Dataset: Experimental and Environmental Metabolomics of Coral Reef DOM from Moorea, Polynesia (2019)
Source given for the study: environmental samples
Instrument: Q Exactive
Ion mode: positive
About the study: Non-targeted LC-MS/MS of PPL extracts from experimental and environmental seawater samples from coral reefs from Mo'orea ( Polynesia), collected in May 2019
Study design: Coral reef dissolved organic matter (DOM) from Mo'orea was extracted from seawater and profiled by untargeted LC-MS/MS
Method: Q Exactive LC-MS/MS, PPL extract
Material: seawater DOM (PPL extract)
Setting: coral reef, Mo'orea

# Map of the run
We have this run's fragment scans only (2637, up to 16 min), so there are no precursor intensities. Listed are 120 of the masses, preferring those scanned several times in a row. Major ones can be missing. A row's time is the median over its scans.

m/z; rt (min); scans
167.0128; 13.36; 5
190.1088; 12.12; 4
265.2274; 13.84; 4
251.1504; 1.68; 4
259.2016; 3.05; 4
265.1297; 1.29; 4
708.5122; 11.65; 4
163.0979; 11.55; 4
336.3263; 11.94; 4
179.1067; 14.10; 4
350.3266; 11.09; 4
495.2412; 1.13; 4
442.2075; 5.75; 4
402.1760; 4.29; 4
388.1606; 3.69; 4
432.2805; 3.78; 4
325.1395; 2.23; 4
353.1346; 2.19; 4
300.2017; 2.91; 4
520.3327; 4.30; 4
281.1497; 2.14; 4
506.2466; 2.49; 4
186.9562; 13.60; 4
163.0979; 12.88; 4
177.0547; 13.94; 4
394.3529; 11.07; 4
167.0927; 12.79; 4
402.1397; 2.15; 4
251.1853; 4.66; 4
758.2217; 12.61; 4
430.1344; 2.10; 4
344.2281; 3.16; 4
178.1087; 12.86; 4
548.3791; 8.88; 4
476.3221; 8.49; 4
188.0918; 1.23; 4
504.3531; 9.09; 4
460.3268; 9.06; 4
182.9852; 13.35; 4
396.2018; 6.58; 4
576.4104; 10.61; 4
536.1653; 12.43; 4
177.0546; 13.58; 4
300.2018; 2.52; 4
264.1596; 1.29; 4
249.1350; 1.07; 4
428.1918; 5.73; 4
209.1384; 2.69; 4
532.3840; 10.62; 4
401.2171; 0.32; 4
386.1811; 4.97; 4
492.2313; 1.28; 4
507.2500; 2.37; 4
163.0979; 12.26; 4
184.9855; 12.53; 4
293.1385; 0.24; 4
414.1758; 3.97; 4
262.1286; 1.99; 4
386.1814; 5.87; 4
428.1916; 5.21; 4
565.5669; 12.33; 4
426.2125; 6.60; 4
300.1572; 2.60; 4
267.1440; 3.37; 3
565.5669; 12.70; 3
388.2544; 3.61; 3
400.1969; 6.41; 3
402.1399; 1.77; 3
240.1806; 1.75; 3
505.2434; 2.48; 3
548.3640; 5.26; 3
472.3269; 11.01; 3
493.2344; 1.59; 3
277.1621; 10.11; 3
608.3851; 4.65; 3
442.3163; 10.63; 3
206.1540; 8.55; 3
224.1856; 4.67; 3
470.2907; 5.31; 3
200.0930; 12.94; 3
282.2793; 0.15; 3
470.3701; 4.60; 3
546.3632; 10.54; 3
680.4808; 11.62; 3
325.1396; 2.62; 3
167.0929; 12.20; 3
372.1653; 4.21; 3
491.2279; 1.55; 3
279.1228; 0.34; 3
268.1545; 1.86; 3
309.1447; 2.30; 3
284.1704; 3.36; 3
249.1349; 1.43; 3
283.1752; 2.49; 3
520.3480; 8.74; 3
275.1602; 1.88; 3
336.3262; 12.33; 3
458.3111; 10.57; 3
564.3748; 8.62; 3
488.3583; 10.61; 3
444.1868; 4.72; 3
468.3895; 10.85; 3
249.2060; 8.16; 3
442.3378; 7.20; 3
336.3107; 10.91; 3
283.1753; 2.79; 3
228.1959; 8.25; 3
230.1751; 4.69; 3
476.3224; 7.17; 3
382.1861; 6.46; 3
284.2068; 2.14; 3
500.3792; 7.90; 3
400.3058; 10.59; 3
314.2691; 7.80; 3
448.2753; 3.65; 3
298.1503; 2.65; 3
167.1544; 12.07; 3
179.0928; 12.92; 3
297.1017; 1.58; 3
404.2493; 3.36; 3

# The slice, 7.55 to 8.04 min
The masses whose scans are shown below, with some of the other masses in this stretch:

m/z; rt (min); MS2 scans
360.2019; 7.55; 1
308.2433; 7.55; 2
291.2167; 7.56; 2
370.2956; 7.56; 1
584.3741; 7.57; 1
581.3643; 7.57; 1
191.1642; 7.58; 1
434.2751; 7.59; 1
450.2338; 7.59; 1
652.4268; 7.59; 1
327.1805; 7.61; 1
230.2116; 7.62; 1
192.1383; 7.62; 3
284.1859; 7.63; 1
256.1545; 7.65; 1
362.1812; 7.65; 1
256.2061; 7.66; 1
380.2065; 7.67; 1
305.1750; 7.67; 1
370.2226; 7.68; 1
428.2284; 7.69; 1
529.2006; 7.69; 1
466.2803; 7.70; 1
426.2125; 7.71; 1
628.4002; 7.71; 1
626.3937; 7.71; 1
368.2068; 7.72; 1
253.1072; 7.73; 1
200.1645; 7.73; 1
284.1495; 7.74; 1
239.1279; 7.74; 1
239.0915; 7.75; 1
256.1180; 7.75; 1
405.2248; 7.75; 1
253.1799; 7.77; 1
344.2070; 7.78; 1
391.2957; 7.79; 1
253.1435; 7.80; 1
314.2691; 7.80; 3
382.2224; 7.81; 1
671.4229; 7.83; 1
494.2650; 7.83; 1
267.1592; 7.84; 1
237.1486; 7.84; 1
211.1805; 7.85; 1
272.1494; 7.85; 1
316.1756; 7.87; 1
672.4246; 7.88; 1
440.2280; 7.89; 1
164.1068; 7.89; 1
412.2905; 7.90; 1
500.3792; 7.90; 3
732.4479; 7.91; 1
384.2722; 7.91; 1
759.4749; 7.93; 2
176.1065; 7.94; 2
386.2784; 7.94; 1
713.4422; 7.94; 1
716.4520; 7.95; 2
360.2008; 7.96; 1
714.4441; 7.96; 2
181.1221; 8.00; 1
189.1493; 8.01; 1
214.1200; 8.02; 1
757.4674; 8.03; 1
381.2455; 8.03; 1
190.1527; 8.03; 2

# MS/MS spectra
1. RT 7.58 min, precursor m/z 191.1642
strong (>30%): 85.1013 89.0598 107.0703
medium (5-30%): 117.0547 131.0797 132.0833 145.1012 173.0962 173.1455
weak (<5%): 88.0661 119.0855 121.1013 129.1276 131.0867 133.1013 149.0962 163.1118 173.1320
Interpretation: Likely formula C10H22O3 ([M+H]+, ion C10H23O3+). (p = 0.97). Class: Organooxygen compounds.
Ranked candidates for C10H22O3 [M+H]+:
  2-[2-(Hexyloxy)ethoxy]ethanol, CCCCCCOCCOCCO (28%)
  2-[2-(3-methylpentoxy)ethoxy]ethanol, CCC(C)CCOCCOCCO (4%)
  something else (68%)
Peak assignments:
  85.1013: C6H13+
  89.0598: C4H9O2+
  107.0703: C4H11O3+ (loss of C6H12)

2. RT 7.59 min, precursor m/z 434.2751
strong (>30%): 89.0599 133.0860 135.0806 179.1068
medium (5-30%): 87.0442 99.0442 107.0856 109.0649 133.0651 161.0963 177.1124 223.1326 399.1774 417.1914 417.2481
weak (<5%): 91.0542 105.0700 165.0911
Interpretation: Likely formula C21H36O8 ([M+NH4]+, ion C21H40NO8+). (p = 0.90).
Peak assignments:
  87.0442: C4H7O2+
  89.0599: C4H9O2+
  91.0542: C7H7+
  99.0442: C5H7O2+
  105.0700: C8H9+
  107.0856: C8H11+
  109.0649: C7H9O+
  133.0651: C9H9O+
  133.0860: C6H13O3+
  135.0806: C9H11O+
  161.0963: C11H13O+
  165.0911: C10H13O2+
  177.1124: C8H17O4+
  179.1068: C11H15O2+
  223.1326: C13H19O3+
  417.2481: C21H37O8+ (loss of NH3)

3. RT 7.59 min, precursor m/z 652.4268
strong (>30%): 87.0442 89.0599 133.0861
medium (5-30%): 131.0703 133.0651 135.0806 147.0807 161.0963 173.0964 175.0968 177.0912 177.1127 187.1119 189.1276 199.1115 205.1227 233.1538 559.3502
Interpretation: Ion formula probably C32H62NO12+. This spectrum alone may not be enough to confirm it. (p = 0.77).
Ranked candidates for C32H58O12 [M+NH4]+:
  CC(C)(C)c1ccc(OCCOCCOCCOCCOCCOCCOCCOCCOCCOCCOCCO)cc1 (in silico) (16%)
  something else (84%)
Peak assignments:
  87.0442: C4H7O2+
  89.0599: C4H9O2+
  131.0703: C6H11O3+
  133.0651: C9H9O+
  133.0861: C6H13O3+
  135.0806: C9H11O+
  147.0807: C10H11O+
  161.0963: C11H13O+
  173.0964: C12H13O+
  175.0968: C8H15O4+
  177.0912: C11H13O2+
  177.1127: C8H17O4+
  187.1119: C13H15O+
  189.1276: C13H17O+
  199.1115: C14H15O+
  205.1227: C13H17O2+
  233.1538: C15H21O2+
  559.3502: C29H51O10+

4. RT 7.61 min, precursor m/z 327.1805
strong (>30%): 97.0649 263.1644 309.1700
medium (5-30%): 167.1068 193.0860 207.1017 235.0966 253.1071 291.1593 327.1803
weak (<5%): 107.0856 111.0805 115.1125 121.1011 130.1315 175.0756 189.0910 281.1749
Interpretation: Composition C17H27O6+; not identified further. (p = 0.99).
Peak assignments:
  97.0649: C6H9O+
  167.1068: C10H15O2+
  193.0860: C11H13O3+
  207.1017: C12H15O3+
  253.1071: C13H17O5+ (loss of C4H10O)
  263.1644: C16H23O3+ (loss of CH2O2 + H2O)
  281.1749: C16H25O4+ (loss of CH2O2)
  291.1593: C17H23O4+ (loss of 2 H2O)
  309.1700: C17H25O5+ (loss of H2O)
  327.1803: precursor

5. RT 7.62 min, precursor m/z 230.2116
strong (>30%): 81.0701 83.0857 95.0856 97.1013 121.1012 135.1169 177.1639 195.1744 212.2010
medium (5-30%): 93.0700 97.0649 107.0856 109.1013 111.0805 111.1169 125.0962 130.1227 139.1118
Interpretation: Likely formula C13H27NO2 ([M+H]+, ion C13H28NO2+). (p = 0.79). Class: Fatty Acyls.
Ranked candidates for C13H27NO2 [M+H]+:
  NC(=O)CCCCCCCCCCCCO (in silico) (7%)
  13-amino-tridecanoic acid, NCCCCCCCCCCCCC(=O)O (5%)
  12-aminotridecanoic acid, CC(N)CCCCCCCCCCC(=O)O (5%)
  something else (83%)
Peak assignments:
  81.0701: C6H9+
  83.0857: C6H11+
  93.0700: C7H9+
  95.0856: C7H11+
  97.0649: C6H9O+
  97.1013: C7H13+
  107.0856: C8H11+
  109.1013: C8H13+
  111.0805: C7H11O+
  111.1169: C8H15+
  121.1012: C9H13+
  125.0962: C8H13O+
  130.1227: C7H16NO+
  135.1169: C10H15+
  177.1639: C13H21+ (loss of 2 H2O + NH3)
  195.1744: C13H23O+ (loss of H2O + NH3)
  212.2010: C13H26NO+ (loss of H2O)

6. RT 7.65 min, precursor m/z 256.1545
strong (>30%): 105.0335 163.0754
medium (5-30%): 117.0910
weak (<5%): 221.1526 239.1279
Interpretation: Composition C13H22NO4+; not identified further. (p = 1.00). Class: Benzene and substituted derivatives.
Peak assignments:
  105.0335: C7H5O+
  117.0910: C6H13O2+
  163.0754: C10H11O2+
  239.1279: C13H19O4+ (loss of NH3)

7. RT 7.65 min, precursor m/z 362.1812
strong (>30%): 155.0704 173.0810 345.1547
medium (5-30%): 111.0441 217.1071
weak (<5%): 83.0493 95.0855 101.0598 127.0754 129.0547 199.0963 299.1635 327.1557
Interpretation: Likely formula C16H24O8 ([M+NH4]+, ion C16H28NO8+). (p = 0.98). Class: Carboxylic acids and derivatives.
Ranked candidates for C16H24O8 [M+NH4]+:
  1,4,11,14-tetraoxacycloicosane-5,10,15,20-tetrone, O=C1CCCCC(=O)OCCOC(=O)CCCCC(=O)OCCO1 (43%)
  1,6,11,16-tetraoxacycloicosane-2,5,12,15-tetrone, O=C1CCC(=O)OCCCCOC(=O)CCC(=O)OCCCCO1 (3%)
  something else (54%)
Peak assignments:
  83.0493: C5H7O+
  111.0441: C6H7O2+
  155.0704: C8H11O3+
  173.0810: C8H13O4+
  217.1071: C10H17O5+
  345.1547: C16H25O8+ (loss of NH3)

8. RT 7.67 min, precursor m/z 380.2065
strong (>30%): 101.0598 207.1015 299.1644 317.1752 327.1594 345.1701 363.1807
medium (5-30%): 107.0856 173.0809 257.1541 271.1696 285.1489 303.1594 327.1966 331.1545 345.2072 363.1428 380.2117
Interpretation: Likely formula C20H26O6 ([M+NH4]+, ion C20H30NO6+). (p = 0.96).
Peak assignments:
  101.0598: C5H9O2+
  107.0856: C8H11+
  173.0809: C8H13O4+
  207.1015: C12H15O3+
  257.1541: C17H21O2+
  271.1696: C18H23O2+
  285.1489: C18H21O3+
  299.1644: C19H23O3+
  303.1594: C18H23O4+ (loss of C2H7NO2)
  317.1752: C19H25O4+ (loss of CH5NO2)
  327.1594: C20H23O4+ (loss of 2 H2O + NH3)
  331.1545: C19H23O5+
  345.1701: C20H25O5+ (loss of H2O + NH3)
  363.1807: C20H27O6+ (loss of NH3)

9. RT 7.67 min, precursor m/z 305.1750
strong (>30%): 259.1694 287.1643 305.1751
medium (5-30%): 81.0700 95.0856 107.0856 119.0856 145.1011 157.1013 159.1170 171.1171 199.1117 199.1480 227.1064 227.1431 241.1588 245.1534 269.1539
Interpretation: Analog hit: Damsin | C=C1C(=O)OC2C1CCC(C)C1CCC(=O)C12C | [M+H]+ | delta +56.0262 | +C3H4O. That gives C18H24O4 ([M+H]+). Treat the relationship as a lead only.
Peak assignments:
  81.0700: C6H9+
  95.0856: C7H11+
  107.0856: C8H11+
  119.0856: C9H11+
  145.1011: C11H13+
  157.1013: C12H13+
  159.1170: C12H15+
  171.1171: C13H15+
  199.1117: C14H15O+
  227.1064: C15H15O2+
  227.1431: C16H19O+ (loss of C2H6O3)
  241.1588: C17H21O+ (loss of CH2O2 + H2O)
  245.1534: C16H21O2+ (loss of C2H4O2)
  259.1694: C17H23O2+ (loss of CH2O2)
  269.1539: C18H21O2+ (loss of 2 H2O)
  287.1643: C18H23O3+ (loss of H2O)
  305.1751: precursor

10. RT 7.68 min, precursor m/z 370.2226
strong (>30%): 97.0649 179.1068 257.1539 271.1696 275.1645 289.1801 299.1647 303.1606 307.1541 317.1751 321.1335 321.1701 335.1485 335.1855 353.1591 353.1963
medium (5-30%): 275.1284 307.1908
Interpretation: Likely formula C19H28O6 ([M+NH4]+, ion C19H32NO6+). (p = 0.96).
Peak assignments:
  97.0649: C6H9O+
  179.1068: C11H15O2+
  257.1539: C17H21O2+
  271.1696: C18H23O2+
  275.1284: C16H19O4+
  275.1645: C17H23O3+
  289.1801: C18H25O3+
  299.1647: C19H23O3+
  307.1541: C17H23O5+
  307.1908: C18H27O4+ (loss of CH5NO2)
  317.1751: C19H25O4+ (loss of 2 H2O + NH3)
  321.1701: C18H25O5+
  335.1855: C19H27O5+ (loss of H2O + NH3)
  353.1963: C19H29O6+ (loss of NH3)

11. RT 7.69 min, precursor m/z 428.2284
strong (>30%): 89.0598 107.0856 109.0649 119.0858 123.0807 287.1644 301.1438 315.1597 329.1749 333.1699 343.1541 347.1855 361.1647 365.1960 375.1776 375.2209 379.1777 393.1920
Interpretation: Likely formula C21H30O8 ([M+NH4]+, ion C21H34NO8+). (p = 0.94).
Peak assignments:
  89.0598: C4H9O2+
  107.0856: C8H11+
  109.0649: C7H9O+
  119.0858: C9H11+
  123.0807: C8H11O+
  287.1644: C18H23O3+
  301.1438: C18H21O4+
  315.1597: C19H23O4+
  329.1749: C20H25O4+
  333.1699: C19H25O5+
  343.1541: C20H23O5+
  347.1855: C20H27O5+
  361.1647: C20H25O6+
  365.1960: C20H29O6+ (loss of CH5NO2)
  393.1920: C21H29O7+ (loss of H2O + NH3)

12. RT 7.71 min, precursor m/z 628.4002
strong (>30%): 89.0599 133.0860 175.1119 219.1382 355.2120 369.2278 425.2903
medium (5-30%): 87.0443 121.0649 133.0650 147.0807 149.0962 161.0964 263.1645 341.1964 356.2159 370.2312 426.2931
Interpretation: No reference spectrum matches. Formula: undetermined. Fragments with one fitting formula: 149.0962 C10H13O+, 133.0860 C6H13O3+, 121.0649 C8H9O+, 89.0599 C4H9O2+, 87.0443 C4H7O2+. Possible markers: 133.0860 (polyethylene glycol unit), 89.0599 (polyethylene glycol unit).

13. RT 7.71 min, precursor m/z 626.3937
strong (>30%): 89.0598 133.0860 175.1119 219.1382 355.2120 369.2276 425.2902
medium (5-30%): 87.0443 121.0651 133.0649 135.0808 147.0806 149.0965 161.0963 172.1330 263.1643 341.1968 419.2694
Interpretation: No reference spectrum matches. Formula: undetermined. Fragments with one fitting formula: 149.0965 C10H13O+, 135.0808 C9H11O+, 133.0860 C6H13O3+, 121.0651 C8H9O+, 89.0598 C4H9O2+, 87.0443 C4H7O2+. Possible markers: 133.0860 (polyethylene glycol unit), 89.0598 (polyethylene glycol unit).

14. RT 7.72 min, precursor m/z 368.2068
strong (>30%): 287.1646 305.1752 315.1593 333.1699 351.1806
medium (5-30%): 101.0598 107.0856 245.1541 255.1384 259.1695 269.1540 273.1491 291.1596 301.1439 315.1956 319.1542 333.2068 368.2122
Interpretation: Likely formula C19H26O6 ([M+NH4]+, ion C19H30NO6+). (p = 0.94).
Peak assignments:
  101.0598: C5H9O2+
  107.0856: C8H11+
  245.1541: C16H21O2+
  255.1384: C17H19O2+
  259.1695: C17H23O2+
  269.1540: C18H21O2+
  273.1491: C17H21O3+
  287.1646: C18H23O3+
  291.1596: C17H23O4+ (loss of C2H7NO2)
  301.1439: C18H21O4+
  305.1752: C18H25O4+ (loss of CH5NO2)
  315.1593: C19H23O4+ (loss of 2 H2O + NH3)
  319.1542: C18H23O5+
  333.1699: C19H25O5+ (loss of H2O + NH3)
  351.1806: C19H27O6+ (loss of NH3)

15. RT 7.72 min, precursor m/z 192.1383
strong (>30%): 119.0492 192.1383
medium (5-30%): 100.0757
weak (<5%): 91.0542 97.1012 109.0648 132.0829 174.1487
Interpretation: DEET, CCN(CC)C(=O)c1cccc(C)c1; C12H17NO, [M+H]+. No standard was run. (p = 0.93). Class: Benzene and substituted derivatives.
Ranked candidates for C12H17NO [M+H]+:
  DEET, CCN(CC)C(=O)c1cccc(C)c1 (93%)
  something else (7%)
Peak assignments:
  100.0757: C5H10NO+ (piece *C(=O)N(CC)CC)
  119.0492: C8H7O+ (piece *C(=O)c1cccc(C)c1)
  192.1383: precursor

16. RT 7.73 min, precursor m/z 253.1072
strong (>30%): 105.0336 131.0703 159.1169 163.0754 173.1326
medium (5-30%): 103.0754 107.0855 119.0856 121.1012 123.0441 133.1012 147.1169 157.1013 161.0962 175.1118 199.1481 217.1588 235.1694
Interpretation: Likely formula C13H16O5 ([M+H]+, ion C13H17O5+). (p = 0.96). Class: Benzene and substituted derivatives.
Peak assignments:
  103.0754: C5H11O2+
  105.0336: C7H5O+
  107.0855: C8H11+
  119.0856: C9H11+
  121.1012: C9H13+
  123.0441: C7H7O2+
  131.0703: C6H11O3+
  133.1012: C10H13+
  147.1169: C11H15+
  157.1013: C12H13+ (loss of CH4O5)
  161.0962: C11H13O+ (loss of C2H4O4)
  163.0754: C10H11O2+ (loss of C3H6O3)
  175.1118: C12H15O+ (loss of CH2O4)

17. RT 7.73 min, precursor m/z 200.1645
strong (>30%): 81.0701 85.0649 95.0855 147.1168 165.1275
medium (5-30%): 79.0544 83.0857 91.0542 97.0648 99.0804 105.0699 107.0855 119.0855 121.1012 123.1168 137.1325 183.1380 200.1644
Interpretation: Composition C11H22NO2+; not identified further. (p = 0.96).
Peak assignments:
  79.0544: C6H7+
  81.0701: C6H9+
  83.0857: C6H11+
  85.0649: C5H9O+
  91.0542: C7H7+
  95.0855: C7H11+
  97.0648: C6H9O+
  99.0804: C6H11O+
  105.0699: C8H9+
  107.0855: C8H11+
  119.0855: C9H11+
  121.1012: C9H13+
  123.1168: C9H15+ (loss of C2H7NO2)
  137.1325: C10H17+ (loss of CH5NO2)
  147.1168: C11H15+ (loss of 2 H2O + NH3)
  165.1275: C11H17O+ (loss of H2O + NH3)
  183.1380: C11H19O2+ (loss of NH3)
  200.1644: precursor

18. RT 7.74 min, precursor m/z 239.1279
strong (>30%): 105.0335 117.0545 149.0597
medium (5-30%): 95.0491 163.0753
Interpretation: Likely formula C13H18O4 ([M+H]+, ion C13H19O4+). (p = 0.95). Class: Benzene and substituted derivatives.
Peak assignments:
  95.0491: C6H7O+
  105.0335: C7H5O+
  117.0545: C5H9O3+
  149.0597: C9H9O2+ (loss of C4H10O2)
  163.0753: C10H11O2+ (loss of C3H8O2)

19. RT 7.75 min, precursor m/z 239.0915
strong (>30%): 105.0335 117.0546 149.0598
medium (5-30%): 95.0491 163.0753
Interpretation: Likely formula C12H14O5 ([M+H]+, ion C12H15O5+). (p = 0.99).
Peak assignments:
  95.0491: C6H7O+
  105.0335: C7H5O+
  117.0546: C5H9O3+
  149.0598: C9H9O2+ (loss of C3H6O3)
  163.0753: C10H11O2+ (loss of C2H4O3)

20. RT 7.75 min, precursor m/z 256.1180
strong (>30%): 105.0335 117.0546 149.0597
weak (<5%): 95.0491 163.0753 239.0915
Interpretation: Elutes with scan 19, and together they fit one molecule, C12H14O5, as [M+H]+ there and [M+NH4]+ here. So this ion is probably C12H18NO5+.
Peak assignments:
  105.0335: C7H5O+
  117.0546: C5H9O3+
  149.0597: C9H9O2+

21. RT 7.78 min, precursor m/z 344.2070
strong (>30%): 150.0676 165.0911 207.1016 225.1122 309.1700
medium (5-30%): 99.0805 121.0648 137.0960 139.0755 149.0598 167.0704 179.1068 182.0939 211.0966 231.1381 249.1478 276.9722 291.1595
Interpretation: Likely formula C17H26O6 ([M+NH4]+, ion C17H30NO6+). (p = 0.96).
Peak assignments:
  99.0805: C6H11O+
  121.0648: C8H9O+
  137.0960: C9H13O+
  139.0755: C8H11O2+
  149.0598: C9H9O2+
  150.0676: C9H10O2+•
  165.0911: C10H13O2+
  167.0704: C9H11O3+
  179.1068: C11H15O2+
  182.0939: C10H14O3+•
  211.0966: C11H15O4+
  225.1122: C12H17O4+
  231.1381: C15H19O2+
  249.1478: C15H21O3+
  291.1595: C17H23O4+ (loss of 2 H2O + NH3)
  309.1700: C17H25O5+ (loss of H2O + NH3)

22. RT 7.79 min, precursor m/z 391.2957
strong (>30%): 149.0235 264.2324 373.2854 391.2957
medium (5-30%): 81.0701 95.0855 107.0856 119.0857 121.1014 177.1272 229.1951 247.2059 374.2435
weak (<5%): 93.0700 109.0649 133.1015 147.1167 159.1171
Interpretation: Composition C23H39N2O3+; not identified further. (p = 0.91).
Peak assignments:
  81.0701: C6H9+
  93.0700: C7H9+
  95.0855: C7H11+
  107.0856: C8H11+
  109.0649: C7H9O+
  119.0857: C9H11+
  121.1014: C9H13+
  133.1015: C10H13+
  147.1167: C11H15+
  149.0235: C8H5O3+
  159.1171: C12H15+
  177.1272: C12H17O+
  229.1951: C17H25+
  247.2059: C17H27O+
  264.2324: C17H30NO+
  373.2854: C23H37N2O2+ (loss of H2O)
  391.2957: precursor

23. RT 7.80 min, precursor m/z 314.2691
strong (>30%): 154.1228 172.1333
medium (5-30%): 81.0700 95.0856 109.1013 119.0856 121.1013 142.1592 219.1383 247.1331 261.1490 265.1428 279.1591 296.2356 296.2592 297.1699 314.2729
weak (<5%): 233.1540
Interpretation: Likely formula C18H35NO3 ([M+H]+, ion C18H36NO3+). (p = 0.84).
Peak assignments:
  81.0700: C6H9+
  95.0856: C7H11+
  109.1013: C8H13+
  119.0856: C9H11+
  121.1013: C9H13+
  142.1592: C9H20N+
  154.1228: C9H16NO+
  172.1333: C9H18NO2+
  296.2592: C18H34NO2+ (loss of H2O)
  314.2729: precursor

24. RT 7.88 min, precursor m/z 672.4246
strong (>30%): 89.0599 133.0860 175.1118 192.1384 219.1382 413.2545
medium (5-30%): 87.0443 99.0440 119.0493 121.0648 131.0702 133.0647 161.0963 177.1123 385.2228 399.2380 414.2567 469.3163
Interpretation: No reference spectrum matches. Formula: undetermined. Fragments with one fitting formula: 133.0860 C6H13O3+, 131.0702 C6H11O3+, 121.0648 C8H9O+, 99.0440 C5H7O2+, 89.0599 C4H9O2+, 87.0443 C4H7O2+. Possible markers: 133.0860 (polyethylene glycol unit), 89.0599 (polyethylene glycol unit).

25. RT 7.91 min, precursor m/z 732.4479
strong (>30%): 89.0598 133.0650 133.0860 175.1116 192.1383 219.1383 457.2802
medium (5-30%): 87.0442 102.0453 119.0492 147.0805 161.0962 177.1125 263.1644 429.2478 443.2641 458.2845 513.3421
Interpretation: Ion formula probably C34H67O16+. What was isolated is the M+1 isotope of that ion. (p = 0.53)

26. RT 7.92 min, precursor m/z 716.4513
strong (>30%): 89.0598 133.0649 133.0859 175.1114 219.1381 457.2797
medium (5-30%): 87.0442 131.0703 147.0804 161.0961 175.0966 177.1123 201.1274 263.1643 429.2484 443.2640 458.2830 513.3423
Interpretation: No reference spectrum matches. Formula: undetermined. Fragments with one fitting formula: 133.0859 C6H13O3+, 131.0703 C6H11O3+, 89.0598 C4H9O2+, 87.0442 C4H7O2+. Possible markers: 133.0859 (polyethylene glycol unit), 89.0598 (polyethylene glycol unit).

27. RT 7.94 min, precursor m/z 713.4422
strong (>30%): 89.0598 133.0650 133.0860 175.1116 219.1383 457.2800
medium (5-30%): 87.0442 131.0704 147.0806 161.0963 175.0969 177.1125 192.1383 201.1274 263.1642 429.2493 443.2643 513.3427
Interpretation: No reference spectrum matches. Formula: undetermined. Fragments with one fitting formula: 133.0860 C6H13O3+, 131.0704 C6H11O3+, 89.0598 C4H9O2+, 87.0442 C4H7O2+. Possible markers: 133.0860 (polyethylene glycol unit), 89.0598 (polyethylene glycol unit).

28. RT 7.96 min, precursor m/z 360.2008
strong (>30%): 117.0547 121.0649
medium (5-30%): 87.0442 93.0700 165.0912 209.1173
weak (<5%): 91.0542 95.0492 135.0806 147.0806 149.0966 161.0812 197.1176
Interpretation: Likely COC(=O)COCCOCCOCCOCCOc1ccccc1 (C17H26O7, [M+NH4]+). (p = 0.72). Class: Phenol ethers.
Ranked candidates for C17H26O7 [M+NH4]+:
  COC(=O)COCCOCCOCCOCCOc1ccccc1 (72%)
  something else (28%)
Peak assignments:
  87.0442: C4H7O2+
  93.0700: C7H9+
  117.0547: C5H9O3+ (piece *CCOCC(=O)OC)
  121.0649: C8H9O+ (piece *CCOc1ccccc1)
  135.0806: C9H11O+
  161.0812: C7H13O4+ (piece *CCOCCOCC(=O)OC)
  165.0912: C10H13O2+ (piece *CCOCCOc1ccccc1)
  209.1173: C12H17O3+ (piece *CCOCCOCCOc1ccccc1)

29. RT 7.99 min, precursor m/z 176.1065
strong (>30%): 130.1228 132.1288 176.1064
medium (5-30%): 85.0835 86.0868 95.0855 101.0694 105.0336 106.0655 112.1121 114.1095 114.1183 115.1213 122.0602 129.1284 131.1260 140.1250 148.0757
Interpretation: Ion formula probably C11H14NO+. A better scan would help confirm this. Much of the strong signal is not assigned to this ion.

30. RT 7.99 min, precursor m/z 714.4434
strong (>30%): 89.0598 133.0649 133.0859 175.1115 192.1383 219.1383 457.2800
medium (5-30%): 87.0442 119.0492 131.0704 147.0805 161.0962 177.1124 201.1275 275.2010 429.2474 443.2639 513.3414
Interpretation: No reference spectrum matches. Candidate ion formulas, none certain: C37H64NO12+ 0.64. The first would be C37H60O12 as [M+NH4]+. Assuming C37H64NO12+: peaks explained: 513.3414 C28H49O8+, 457.2800 C24H41O8+, 443.2639 C23H39O8+, 429.2474 C22H37O8+, 275.2010 C18H27O2+, 219.1383 C14H19O2+, 201.1275 C14H17O+, 192.1383 C12H18NO+, 177.1124 C8H17O4+, 175.1115 C12H15O+, 161.0962 C11H13O+, 147.0805 C10H11O+, 133.0859 C6H13O3+, 133.0649 C9H9O+, 131.0704 C6H11O3+, 119.0492 C8H7O+, 89.0598 C4H9O2+, 87.0442 C4H7O2+.

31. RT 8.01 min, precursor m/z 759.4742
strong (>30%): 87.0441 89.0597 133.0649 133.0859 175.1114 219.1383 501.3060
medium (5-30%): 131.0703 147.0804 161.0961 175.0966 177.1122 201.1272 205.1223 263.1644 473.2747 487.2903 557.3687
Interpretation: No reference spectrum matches. Formula: undetermined. Fragments with one fitting formula: 133.0859 C6H13O3+, 131.0703 C6H11O3+, 89.0597 C4H9O2+, 87.0441 C4H7O2+. Possible markers: 133.0859 (polyethylene glycol unit), 89.0597 (polyethylene glycol unit).

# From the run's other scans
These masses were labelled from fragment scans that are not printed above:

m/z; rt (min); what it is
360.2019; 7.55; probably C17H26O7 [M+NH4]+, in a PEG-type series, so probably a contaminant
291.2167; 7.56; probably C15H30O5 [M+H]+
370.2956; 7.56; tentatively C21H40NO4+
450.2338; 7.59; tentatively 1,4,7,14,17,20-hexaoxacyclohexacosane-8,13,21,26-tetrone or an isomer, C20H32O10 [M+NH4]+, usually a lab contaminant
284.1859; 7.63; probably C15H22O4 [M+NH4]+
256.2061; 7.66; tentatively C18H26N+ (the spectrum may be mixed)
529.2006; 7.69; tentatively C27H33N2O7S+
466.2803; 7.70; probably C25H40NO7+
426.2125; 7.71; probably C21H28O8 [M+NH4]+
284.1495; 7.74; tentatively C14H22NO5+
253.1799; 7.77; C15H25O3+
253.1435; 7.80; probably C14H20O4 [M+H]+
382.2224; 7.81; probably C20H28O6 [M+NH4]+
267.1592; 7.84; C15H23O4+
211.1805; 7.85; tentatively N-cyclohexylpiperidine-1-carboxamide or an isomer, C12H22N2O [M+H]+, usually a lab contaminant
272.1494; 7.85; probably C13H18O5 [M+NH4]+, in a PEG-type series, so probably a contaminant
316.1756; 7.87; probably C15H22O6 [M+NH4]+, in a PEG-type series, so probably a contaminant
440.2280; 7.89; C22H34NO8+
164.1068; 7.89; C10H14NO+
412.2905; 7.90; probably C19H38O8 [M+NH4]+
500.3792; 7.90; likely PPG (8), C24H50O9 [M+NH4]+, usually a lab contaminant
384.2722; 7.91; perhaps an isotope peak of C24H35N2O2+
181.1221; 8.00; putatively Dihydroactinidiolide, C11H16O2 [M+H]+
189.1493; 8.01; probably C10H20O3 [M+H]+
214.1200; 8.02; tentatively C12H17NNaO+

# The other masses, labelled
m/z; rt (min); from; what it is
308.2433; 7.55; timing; probably [M+NH4]+ of the molecule that gives 291.2167 (C15H30O5)
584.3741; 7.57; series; likely a PEG-type polymer or detergent, one of a series 44.026 Da apart in neutral mass
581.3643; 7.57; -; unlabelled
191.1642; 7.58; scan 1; probably C10H22O3 [M+H]+
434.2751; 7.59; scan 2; probably C21H36O8 [M+NH4]+, in a PEG-type series, so probably a contaminant
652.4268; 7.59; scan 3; tentatively C32H62NO12+, in a PEG-type series, so probably a contaminant
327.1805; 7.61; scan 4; C17H27O6+
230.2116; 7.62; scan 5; probably C13H27NO2 [M+H]+
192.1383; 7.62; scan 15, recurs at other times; DEET, C12H17NO [M+H]+ (perhaps background, or a peak's tail)
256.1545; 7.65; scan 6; C13H22NO4+
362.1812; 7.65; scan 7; probably C16H24O8 [M+NH4]+
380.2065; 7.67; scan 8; probably C20H26O6 [M+NH4]+
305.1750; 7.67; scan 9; probably C18H24O4 [M+H]+
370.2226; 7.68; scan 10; probably C19H28O6 [M+NH4]+
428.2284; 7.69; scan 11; probably C21H30O8 [M+NH4]+
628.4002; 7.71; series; likely a PEG-type polymer or detergent, one of a series 44.026 Da apart in neutral mass
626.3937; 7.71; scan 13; unlabelled
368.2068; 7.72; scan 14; probably C19H26O6 [M+NH4]+
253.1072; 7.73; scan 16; probably C13H16O5 [M+H]+
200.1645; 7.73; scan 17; C11H22NO2+
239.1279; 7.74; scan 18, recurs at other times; probably C13H18O4 [M+H]+ (perhaps background, or a peak's tail)
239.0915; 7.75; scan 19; probably C12H14O5 [M+H]+
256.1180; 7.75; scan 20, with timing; probably [M+NH4]+ of the molecule that gives 239.0915 (C12H14O5)
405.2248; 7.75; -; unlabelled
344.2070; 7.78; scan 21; probably C17H26O6 [M+NH4]+
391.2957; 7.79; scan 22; C23H39N2O3+
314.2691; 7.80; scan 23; probably C18H35NO3 [M+H]+
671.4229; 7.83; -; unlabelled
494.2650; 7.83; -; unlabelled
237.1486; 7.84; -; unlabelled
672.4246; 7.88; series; likely a PEG-type polymer or detergent, one of a series 44.026 Da apart in neutral mass
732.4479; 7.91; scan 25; perhaps an isotope peak of C34H67O16+
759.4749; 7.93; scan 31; unlabelled
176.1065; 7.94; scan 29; tentatively C11H14NO+ (the spectrum may be mixed)
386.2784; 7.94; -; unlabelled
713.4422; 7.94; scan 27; unlabelled
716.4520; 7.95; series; likely a PEG-type polymer or detergent, one of a series 44.026 Da apart in neutral mass
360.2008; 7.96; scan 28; likely COC(=O)COCCOCCOCCOCCOc1ccccc1, C17H26O7 [M+NH4]+, usually a lab contaminant
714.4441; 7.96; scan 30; unlabelled
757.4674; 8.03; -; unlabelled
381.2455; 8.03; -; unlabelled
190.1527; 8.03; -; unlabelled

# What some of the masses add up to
- At 7.56 min, 2 masses probably come from one molecule, C15H30O5: 291.2167 [M+H]+ and 308.2433 [M+NH4]+.
- At 7.75 min, 2 masses probably come from one molecule, C12H14O5: 239.0915 [M+H]+ and 256.1180 [M+NH4]+.